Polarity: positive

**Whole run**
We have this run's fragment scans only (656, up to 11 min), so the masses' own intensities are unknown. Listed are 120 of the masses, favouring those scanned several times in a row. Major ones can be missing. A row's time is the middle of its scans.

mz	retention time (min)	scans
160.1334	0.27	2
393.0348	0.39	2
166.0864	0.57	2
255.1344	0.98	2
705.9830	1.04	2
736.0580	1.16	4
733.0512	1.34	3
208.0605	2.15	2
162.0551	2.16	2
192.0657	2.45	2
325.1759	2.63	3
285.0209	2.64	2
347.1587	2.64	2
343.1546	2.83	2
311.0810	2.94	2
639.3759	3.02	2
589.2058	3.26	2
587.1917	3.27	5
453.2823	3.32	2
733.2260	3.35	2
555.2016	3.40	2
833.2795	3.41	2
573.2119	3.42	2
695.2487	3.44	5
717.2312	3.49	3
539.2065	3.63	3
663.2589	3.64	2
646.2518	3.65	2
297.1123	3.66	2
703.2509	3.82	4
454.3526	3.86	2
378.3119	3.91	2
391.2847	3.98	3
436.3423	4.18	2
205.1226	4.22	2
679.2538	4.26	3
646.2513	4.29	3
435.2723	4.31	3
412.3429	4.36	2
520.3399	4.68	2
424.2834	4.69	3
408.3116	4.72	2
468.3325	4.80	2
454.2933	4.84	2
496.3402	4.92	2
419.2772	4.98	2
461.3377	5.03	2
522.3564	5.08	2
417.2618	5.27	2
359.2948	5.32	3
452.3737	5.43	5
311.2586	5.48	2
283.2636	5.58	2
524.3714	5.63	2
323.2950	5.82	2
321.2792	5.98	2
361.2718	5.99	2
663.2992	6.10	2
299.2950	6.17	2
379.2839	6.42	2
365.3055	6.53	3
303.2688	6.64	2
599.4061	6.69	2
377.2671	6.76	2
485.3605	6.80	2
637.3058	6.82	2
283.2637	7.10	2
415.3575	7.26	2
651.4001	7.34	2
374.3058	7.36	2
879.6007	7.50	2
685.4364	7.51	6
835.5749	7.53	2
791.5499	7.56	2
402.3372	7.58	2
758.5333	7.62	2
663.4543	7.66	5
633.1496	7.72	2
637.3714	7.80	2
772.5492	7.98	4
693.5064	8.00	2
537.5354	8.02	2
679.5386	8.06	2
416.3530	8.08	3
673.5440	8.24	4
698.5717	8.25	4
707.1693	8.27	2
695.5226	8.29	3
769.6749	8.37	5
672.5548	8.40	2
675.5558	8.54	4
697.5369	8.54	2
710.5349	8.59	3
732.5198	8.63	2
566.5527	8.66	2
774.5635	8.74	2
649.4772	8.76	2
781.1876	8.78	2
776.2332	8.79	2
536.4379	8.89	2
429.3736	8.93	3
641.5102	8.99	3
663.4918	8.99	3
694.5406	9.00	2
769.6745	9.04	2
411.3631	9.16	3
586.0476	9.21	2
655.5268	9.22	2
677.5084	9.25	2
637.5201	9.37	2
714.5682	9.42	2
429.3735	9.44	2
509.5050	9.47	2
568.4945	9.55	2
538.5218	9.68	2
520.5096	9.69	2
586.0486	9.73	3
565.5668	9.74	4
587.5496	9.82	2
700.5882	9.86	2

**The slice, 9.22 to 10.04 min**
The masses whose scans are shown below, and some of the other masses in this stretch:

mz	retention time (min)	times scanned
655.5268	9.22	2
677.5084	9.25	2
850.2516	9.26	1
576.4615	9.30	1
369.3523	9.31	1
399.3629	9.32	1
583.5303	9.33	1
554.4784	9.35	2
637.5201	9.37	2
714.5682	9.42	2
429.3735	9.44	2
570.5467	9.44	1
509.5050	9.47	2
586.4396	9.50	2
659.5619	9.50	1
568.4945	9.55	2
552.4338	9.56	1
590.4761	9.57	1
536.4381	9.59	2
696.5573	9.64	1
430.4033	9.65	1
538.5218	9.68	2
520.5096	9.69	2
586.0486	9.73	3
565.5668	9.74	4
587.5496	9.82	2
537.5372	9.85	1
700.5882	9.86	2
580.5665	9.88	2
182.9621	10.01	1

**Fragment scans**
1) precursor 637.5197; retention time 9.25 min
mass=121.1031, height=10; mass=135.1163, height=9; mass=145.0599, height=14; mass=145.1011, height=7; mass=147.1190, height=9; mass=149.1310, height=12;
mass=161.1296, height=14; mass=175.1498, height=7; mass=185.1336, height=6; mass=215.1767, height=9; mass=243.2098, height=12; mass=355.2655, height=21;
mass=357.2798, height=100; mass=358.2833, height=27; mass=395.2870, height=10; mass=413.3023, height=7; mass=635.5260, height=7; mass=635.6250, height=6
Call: [M+H-H2O]+ of C42H70O5; probably CCCCCC=CCC=CCCCCCCCC(=O)OC1CCC2(C)C(CCC3C2CC(O)C2(C)C(C(C)CCC(=O)O)CCC32)C1 or a near isomer. A better scan would help confirm this.
Chance of each structure for C42H70O5 [M+H-H2O]+: CCCCCC=CCC=CCCCCCCCC(=O)OC1CCC2(C)C(CCC3C2CC(O)C2(C)C(C(C)CCC(=O)O)CCC32)C1 (0.29); CCCCCC=CCC=CCCCCCCCC(=O)OC1CCC2(C)C(C1)CC(O)C1C2CCC2(C)C(C(C)CCC(=O)O)CCC12 (in silico) (0.06); none of these (0.65)

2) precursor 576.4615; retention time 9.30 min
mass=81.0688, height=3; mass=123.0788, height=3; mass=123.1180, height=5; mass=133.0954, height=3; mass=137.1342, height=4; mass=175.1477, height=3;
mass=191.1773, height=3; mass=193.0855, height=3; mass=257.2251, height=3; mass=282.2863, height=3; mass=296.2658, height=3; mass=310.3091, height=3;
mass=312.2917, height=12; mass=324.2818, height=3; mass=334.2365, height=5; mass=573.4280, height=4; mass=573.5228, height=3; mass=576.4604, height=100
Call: Ion formula probably C33H63NNaO5+. Another ion of the same compound would help confirm this.

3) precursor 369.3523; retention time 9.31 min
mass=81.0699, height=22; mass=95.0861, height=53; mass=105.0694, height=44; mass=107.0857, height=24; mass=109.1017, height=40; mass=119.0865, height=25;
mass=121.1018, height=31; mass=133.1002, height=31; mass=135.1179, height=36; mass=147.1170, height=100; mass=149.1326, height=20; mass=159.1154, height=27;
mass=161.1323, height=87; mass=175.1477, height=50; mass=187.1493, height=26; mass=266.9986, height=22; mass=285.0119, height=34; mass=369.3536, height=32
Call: Ranked ion formulas (unconfirmed): C27H45+, score 0.67. Assuming C27H45+: peaks explained: 161.1323 C12H17+, 147.1170 C11H15+.

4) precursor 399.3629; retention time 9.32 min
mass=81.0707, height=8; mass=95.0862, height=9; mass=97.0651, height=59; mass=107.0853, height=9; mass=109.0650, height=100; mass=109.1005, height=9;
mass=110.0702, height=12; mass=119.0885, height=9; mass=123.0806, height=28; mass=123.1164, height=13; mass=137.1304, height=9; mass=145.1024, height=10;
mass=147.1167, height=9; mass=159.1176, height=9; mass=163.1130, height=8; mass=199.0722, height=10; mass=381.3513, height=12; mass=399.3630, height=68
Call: Losses from the precursor: H2O to 381.3513. Tentatively campest-4-en-3-one, CC(C)C(C)CCC(C)C1CCC2C3CCC4=CC(=O)CCC4(C)C3CCC12C (C28H46O, [M+H]+). Likely class: Steroids and steroid derivatives.
Chance of each structure for C28H46O [M+H]+: campest-4-en-3-one, CC(C)C(C)CCC(C)C1CCC2C3CCC4=CC(=O)CCC4(C)C3CCC12C (0.67); CCC(C)CCCC(C)C1CCC2C3CCC4=CC(=O)CCC4(C)C3CCC12C (0.03); none of these (0.30)

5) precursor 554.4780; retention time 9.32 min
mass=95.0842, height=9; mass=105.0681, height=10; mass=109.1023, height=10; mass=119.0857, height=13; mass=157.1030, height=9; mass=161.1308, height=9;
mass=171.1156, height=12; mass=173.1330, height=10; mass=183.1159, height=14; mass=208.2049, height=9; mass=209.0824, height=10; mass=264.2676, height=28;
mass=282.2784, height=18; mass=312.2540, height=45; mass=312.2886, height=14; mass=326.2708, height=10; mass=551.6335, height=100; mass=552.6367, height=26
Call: Fragment formulas: 312.2540 C18H34NO3+, 119.0857 C9H11+. Ion formula probably C33H64NO5+.

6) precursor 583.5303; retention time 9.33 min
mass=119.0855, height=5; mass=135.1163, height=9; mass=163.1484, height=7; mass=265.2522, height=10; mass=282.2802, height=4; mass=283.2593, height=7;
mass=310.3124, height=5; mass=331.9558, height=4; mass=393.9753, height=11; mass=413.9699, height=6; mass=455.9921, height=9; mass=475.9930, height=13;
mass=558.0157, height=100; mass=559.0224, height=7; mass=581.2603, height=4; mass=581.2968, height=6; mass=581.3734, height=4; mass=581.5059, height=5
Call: The ion is C36H71O5+. A better scan would help confirm this. Much of the strong signal is not assigned to this ion.

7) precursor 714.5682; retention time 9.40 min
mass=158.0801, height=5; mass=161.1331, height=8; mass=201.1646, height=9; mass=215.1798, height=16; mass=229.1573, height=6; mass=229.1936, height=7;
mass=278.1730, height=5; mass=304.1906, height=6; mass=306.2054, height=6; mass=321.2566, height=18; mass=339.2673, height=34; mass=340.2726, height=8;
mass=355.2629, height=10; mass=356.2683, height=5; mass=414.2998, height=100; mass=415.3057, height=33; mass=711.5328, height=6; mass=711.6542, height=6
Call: Assigned ions: 414.2998 C26H40NO3+, 215.1798 C16H23+. Likely formula C44H75NO6 ([M+H]+, ion C44H76NO6+). Likely class: Steroids and steroid derivatives.
Chance of each structure for C44H75NO6 [M+H]+: CCCCCCCCC=CCCCCCCCC(=O)OC1CCC2(C)C(CCC3C2CC(O)C2(C)C(C(C)CCC(=O)NCC(=O)O)CCC32)C1 (in silico) (0.14); none of these (0.86)

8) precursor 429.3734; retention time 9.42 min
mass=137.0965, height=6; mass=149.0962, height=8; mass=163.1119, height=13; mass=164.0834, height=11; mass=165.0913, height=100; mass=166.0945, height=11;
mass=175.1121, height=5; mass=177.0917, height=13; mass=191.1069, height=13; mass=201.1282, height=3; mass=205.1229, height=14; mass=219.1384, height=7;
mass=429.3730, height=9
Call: Assigned product ions: 205.1229 C13H17O2+, 165.0913 C10H13O2+. Likely formula C29H48O2 ([M+H]+, ion C29H49O2+).

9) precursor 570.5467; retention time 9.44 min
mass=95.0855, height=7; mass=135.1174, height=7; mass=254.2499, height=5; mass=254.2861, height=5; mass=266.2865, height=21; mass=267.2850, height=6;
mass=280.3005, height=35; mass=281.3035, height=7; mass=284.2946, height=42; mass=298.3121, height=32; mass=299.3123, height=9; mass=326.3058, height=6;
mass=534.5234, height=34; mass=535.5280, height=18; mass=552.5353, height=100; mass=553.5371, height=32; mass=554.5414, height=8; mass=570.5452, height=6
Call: Losses from the precursor: H2O to 552.5353. Peaks explained: 552.5353 C35H70NO3+, 284.2946 C18H38NO+, 280.3005 C19H38N+. Likely formula C35H71NO4 ([M+H]+, ion C35H72NO4+).

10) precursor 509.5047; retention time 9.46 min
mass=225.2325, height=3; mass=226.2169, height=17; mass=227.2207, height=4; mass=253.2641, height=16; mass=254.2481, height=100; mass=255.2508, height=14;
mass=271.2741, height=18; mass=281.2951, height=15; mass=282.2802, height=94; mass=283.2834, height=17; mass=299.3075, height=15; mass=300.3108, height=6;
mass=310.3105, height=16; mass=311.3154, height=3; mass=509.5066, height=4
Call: Assigned ions: 310.3105 C20H40NO+, 282.2802 C18H36NO+, 271.2741 C16H35N2O+, 254.2481 C16H32NO+, 253.2641 C16H33N2+, 226.2169 C14H28NO+. [M+H]+ of C32H64N2O2; a weak lead is N-[2-(tetradecanoylamino)ethyl]hexadecanamide, CCCCCCCCCCCCCCCC(=O)NCCNC(=O)CCCCCCCCCCCCC or something close to it.

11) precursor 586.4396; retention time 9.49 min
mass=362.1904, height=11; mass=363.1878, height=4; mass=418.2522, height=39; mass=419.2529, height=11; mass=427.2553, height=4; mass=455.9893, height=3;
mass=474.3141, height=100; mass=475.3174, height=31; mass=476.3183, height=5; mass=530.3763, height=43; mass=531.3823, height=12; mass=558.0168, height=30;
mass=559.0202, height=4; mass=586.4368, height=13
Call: Losses from the precursor: C4H8 to 530.3763. Ranked ion formulas (unconfirmed): C31H66NNaO3PS+, score 0.16.

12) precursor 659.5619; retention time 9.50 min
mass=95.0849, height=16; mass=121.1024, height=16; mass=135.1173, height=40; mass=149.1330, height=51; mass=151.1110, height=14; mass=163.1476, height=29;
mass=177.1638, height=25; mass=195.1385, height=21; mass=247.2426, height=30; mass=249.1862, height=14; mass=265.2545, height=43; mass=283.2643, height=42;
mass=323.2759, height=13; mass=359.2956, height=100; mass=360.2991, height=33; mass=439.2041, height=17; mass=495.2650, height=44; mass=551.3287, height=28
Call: Fragment formulas: 359.2956 C24H39O2+, 283.2643 C18H35O2+, 247.2426 C18H31+, 163.1476 C12H19+, 149.1330 C11H17+, 135.1173 C10H15+. Likely formula C42H74O5 ([M+H]+, ion C42H75O5+).
Chance of each structure for C42H74O5 [M+H]+: CCCCCCC(O)CCCCCCCCCCC(=O)OC1CCC2(C)C(CCC3C2CCC2(C)C(C(C)CCC(=O)O)CCC32)C1 (in silico) (0.11); CCCCCCC(O)CCCCCCCCCCC(=O)OC1CC2C(CCC3CCCCC32C)C2CCC(C(C)CCC(=O)O)C12C (in silico) (0.08); none of these (0.81)

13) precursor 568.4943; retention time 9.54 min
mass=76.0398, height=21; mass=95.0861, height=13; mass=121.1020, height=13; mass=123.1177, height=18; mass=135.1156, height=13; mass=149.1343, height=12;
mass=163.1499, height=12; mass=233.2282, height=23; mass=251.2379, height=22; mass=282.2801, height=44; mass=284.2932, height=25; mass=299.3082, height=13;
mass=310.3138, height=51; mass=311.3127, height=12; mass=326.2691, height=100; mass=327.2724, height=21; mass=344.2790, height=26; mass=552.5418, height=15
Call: Fragment formulas: 344.2790 C19H38NO4+, 326.2691 C19H36NO3+, 282.2801 C18H36NO+. Likely formula C34H65NO5 ([M+H]+, ion C34H66NO5+). Likely class: Carboxylic acids and derivatives.
Chance of each structure for C34H65NO5 [M+H]+: CC(C)CCCCCCCCCCCC(=O)OC(CCCCCCCCCCCC(C)C)CC(=O)NCC(=O)O (0.48); NAGly 15:0/17:0, CCCCCCCCCCCCCCC(=O)OC(CCCCCCCC)CCCCCCCC(=O)NCC(=O)O (0.15); none of these (0.37)

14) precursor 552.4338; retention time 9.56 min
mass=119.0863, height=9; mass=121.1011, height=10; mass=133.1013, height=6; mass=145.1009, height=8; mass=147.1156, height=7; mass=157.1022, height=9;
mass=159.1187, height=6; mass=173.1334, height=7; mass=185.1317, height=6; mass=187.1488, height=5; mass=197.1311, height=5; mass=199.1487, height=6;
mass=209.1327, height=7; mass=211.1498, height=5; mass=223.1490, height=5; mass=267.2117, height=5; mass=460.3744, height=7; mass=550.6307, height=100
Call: Fragments with one fitting formula: 145.1009 C11H13+, 133.1013 C10H13+, 121.1011 C9H13+, 119.0863 C9H11+.

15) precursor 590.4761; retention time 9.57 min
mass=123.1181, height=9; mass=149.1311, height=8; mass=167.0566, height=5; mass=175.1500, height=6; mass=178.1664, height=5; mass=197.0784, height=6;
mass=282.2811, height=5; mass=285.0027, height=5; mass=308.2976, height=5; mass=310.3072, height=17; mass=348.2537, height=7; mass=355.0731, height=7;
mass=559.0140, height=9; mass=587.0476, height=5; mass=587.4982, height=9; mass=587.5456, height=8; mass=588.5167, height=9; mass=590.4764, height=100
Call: Elutes with scan 13, and the two masses fit one molecule, C34H65NO5, as [M+H]+ there and [M+Na]+ here. The ion is then C34H65NNaO5+.

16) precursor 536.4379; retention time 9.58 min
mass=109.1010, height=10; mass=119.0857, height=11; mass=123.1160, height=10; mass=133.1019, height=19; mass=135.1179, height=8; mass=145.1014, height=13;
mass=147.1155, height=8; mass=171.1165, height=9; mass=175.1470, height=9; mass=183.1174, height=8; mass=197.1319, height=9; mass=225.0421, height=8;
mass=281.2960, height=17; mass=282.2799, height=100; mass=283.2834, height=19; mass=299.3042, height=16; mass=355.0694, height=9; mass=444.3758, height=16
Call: Fragments with one fitting formula: 171.1165 C13H15+, 145.1014 C11H13+, 133.1019 C10H13+, 119.0857 C9H11+, 109.1010 C8H13+.

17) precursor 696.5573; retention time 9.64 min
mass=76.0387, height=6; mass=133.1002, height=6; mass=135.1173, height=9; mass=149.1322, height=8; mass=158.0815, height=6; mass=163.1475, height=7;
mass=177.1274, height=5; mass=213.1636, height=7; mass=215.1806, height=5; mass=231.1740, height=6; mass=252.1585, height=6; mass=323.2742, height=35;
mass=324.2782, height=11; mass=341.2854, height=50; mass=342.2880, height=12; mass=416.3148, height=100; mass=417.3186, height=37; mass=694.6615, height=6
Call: Assigned ions: 341.2854 C24H37O+, 323.2742 C24H35+, 135.1173 C10H15+. The ion is C44H74NO5+.

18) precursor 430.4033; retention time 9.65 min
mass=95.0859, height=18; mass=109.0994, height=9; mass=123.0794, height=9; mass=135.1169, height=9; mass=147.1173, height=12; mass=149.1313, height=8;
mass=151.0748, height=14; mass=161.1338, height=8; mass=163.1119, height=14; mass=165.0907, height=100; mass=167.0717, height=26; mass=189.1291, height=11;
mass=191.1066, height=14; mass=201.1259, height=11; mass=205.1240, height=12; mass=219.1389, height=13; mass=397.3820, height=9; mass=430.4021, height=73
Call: Fragments with one fitting formula: 163.1119 C11H15O+, 147.1173 C11H15+, 135.1169 C10H15+, 95.0859 C7H11+.

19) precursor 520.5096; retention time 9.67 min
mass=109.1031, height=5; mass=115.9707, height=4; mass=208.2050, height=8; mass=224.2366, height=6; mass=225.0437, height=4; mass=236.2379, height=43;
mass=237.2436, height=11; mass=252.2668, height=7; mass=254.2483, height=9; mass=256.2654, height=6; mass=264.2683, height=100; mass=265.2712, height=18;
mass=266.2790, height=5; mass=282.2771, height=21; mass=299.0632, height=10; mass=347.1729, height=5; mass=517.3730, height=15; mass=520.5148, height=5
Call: Fragments: 264.2683 C18H34N+, 254.2483 C16H32NO+, 236.2379 C16H30N+, 224.2366 C15H30N+. ceramide; Cer 34:1;O2; C34H67NO3; [M+H-H2O]+. Sum composition; the individual chains are not resolved.

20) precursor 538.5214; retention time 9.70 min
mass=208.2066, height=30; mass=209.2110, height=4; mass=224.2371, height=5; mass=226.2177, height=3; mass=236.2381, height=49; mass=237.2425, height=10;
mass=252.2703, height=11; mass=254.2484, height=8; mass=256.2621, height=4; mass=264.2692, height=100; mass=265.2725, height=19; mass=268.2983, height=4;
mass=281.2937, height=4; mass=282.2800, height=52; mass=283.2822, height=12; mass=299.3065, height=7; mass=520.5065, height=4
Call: Appears at about the same time as scan 19, and together they fit one molecule, C34H67NO3, as [M+H-H2O]+ there and [M+H]+ here. Assigned ions: 282.2800 C18H36NO+, 264.2692 C18H34N+. Cer 34:1;O2, C34H67NO3, [M+H]+; ceramide by its class-specific fragments.

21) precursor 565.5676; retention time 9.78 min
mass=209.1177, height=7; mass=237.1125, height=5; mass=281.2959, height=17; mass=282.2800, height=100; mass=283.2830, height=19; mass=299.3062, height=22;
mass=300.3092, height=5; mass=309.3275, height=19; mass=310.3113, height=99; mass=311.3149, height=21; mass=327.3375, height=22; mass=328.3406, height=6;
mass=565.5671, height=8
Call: Fragment formulas: 310.3113 C20H40NO+, 282.2800 C18H36NO+. [M+H]+ of C36H72N2O2; probably N-[2-(hexadecanoylamino)ethyl]octadecanamide, CCCCCCCCCCCCCCCCCC(=O)NCCNC(=O)CCCCCCCCCCCCCCC or a near isomer. Likely class: Fatty Acyls.

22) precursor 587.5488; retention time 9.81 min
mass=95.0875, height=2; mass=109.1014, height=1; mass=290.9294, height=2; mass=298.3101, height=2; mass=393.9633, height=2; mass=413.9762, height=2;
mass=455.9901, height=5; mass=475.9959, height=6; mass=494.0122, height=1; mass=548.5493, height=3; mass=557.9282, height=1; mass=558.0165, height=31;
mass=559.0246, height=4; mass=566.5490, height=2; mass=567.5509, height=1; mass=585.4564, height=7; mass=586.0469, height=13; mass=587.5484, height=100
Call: Appears at about the same time as scan 21, and the two masses fit one molecule, C36H72N2O2, as [M+H]+ there and [M+Na]+ here. So this ion is probably C36H72N2NaO2+.

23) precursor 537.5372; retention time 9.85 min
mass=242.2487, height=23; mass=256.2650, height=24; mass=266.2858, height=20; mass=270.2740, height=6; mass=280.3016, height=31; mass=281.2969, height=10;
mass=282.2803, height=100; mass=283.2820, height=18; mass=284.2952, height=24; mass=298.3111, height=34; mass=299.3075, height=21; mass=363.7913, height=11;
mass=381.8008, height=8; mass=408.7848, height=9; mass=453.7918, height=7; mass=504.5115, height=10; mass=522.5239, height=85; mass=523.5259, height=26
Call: Fragment formulas: 298.3111 C19H40NO+, 284.2952 C18H38NO+, 282.2803 C18H36NO+. Ion formula probably C34H69N2O2+.

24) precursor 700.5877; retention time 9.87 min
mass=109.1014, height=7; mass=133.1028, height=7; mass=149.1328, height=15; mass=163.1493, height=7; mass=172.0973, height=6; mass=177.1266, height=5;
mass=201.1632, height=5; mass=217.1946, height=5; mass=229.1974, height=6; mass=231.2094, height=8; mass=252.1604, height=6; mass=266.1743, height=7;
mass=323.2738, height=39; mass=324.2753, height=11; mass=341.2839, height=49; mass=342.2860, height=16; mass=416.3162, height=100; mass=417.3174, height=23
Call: Assigned ions: 416.3162 C26H42NO3+, 341.2839 C24H37O+, 323.2738 C24H35+, 163.1493 C12H19+, 149.1328 C11H17+, 109.1014 C8H13+. [M+H]+ of C44H77NO5; a weak lead is CCCCCCCCCCCCCCCCCC(=O)OC1CCC2(C)C(CCC3C2CCC2(C)C(C(C)CCC(=O)NCC(=O)O)CCC32)C1 or something close to it. Likely class: Steroids and steroid derivatives.

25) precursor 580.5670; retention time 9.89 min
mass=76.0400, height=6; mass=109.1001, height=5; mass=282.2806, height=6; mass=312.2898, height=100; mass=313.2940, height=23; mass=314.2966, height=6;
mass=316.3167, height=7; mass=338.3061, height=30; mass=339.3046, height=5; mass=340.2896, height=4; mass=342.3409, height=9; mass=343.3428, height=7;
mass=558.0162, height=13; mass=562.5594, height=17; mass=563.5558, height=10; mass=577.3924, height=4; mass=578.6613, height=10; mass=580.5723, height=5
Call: Peaks explained: 338.3061 C21H40NO2+, 312.2898 C19H38NO2+, 76.0400 C2H6NO2+. The ion is C37H74NO3+.

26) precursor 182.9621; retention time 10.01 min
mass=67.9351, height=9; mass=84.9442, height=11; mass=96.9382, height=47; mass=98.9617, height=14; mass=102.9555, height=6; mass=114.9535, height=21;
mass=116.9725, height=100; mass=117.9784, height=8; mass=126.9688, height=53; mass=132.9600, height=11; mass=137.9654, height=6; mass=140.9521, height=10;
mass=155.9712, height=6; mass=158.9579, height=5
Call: Likely inorganic or metal-containing ion.

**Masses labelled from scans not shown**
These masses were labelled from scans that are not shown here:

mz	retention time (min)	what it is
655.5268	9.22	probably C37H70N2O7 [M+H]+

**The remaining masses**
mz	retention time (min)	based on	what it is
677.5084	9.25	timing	probably [M+Na]+ of the molecule that gives 655.5268 (C37H70N2O7)
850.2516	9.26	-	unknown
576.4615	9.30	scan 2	tentatively C33H63NNaO5+
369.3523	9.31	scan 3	unknown
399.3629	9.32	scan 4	tentatively campest-4-en-3-one, C28H46O [M+H]+
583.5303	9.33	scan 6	probably C36H71O5+ (the spectrum may be mixed)
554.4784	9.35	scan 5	tentatively C33H64NO5+
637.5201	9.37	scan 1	likely CCCCCC=CCC=CCCCCCCCC(=O)OC1CCC2(C)C(CCC3C2CC(O)C2(C)C(C(C)CCC(=O)O)CCC32)C1 or an isomer, C42H70O5 [M+H-H2O]+
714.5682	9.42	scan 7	probably C44H75NO6 [M+H]+
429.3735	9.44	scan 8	probably C29H48O2 [M+H]+
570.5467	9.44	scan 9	probably C35H71NO4 [M+H]+
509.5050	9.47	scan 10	tentatively N-[2-(tetradecanoylamino)ethyl]hexadecanamide or an isomer, C32H64N2O2 [M+H]+, usually a lab contaminant
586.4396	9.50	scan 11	unknown
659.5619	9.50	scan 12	probably C42H74O5 [M+H]+
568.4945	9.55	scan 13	probably C34H65NO5 [M+H]+
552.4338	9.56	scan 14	unknown
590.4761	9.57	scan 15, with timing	probably [M+Na]+ of the molecule that gives 568.4945 (C34H65NO5)
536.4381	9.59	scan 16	unknown
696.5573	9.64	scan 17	probably C44H74NO5+
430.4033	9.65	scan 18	unknown
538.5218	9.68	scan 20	Cer 34:1;O2, C34H67NO3 [M+H]+
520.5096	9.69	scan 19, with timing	probably [M+H-H2O]+ of the molecule that gives 538.5218 (Cer 34:1;O2)
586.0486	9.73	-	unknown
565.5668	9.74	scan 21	likely N-[2-(hexadecanoylamino)ethyl]octadecanamide or an isomer, C36H72N2O2 [M+H]+, usually a lab contaminant
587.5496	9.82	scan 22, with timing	probably [M+Na]+ of the molecule that gives 565.5668 (likely N-[2-(hexadecanoylamino)ethyl]octadecanamide or an isomer), usually a lab contaminant
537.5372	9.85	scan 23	tentatively C34H69N2O2+
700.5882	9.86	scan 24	tentatively CCCCCCCCCCCCCCCCCC(=O)OC1CCC2(C)C(CCC3C2CCC2(C)C(C(C)CCC(=O)NCC(=O)O)CCC32)C1 or an isomer, C44H77NO5 [M+H]+
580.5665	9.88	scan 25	C37H74NO3+
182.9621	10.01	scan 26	probably an inorganic or metal-containing ion

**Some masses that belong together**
- At 9.22 min, 2 masses probably come from one molecule, C37H70N2O7: 655.5268 [M+H]+ and 677.5084 [M+Na]+.
- At 9.55 min, 2 masses probably come from one molecule, C34H65NO5: 568.4945 [M+H]+ and 590.4761 [M+Na]+.
- At 9.68 min, 2 masses probably come from one molecule, Cer 34:1;O2 (C34H67NO3): 538.5218 [M+H]+ and 520.5096 [M+H-H2O]+.
- At 9.74 min, 2 masses probably come from one molecule, likely N-[2-(hexadecanoylamino)ethyl]octadecanamide or an isomer (C36H72N2O2), usually a lab contaminant: 565.5668 [M+H]+ and 587.5496 [M+Na]+.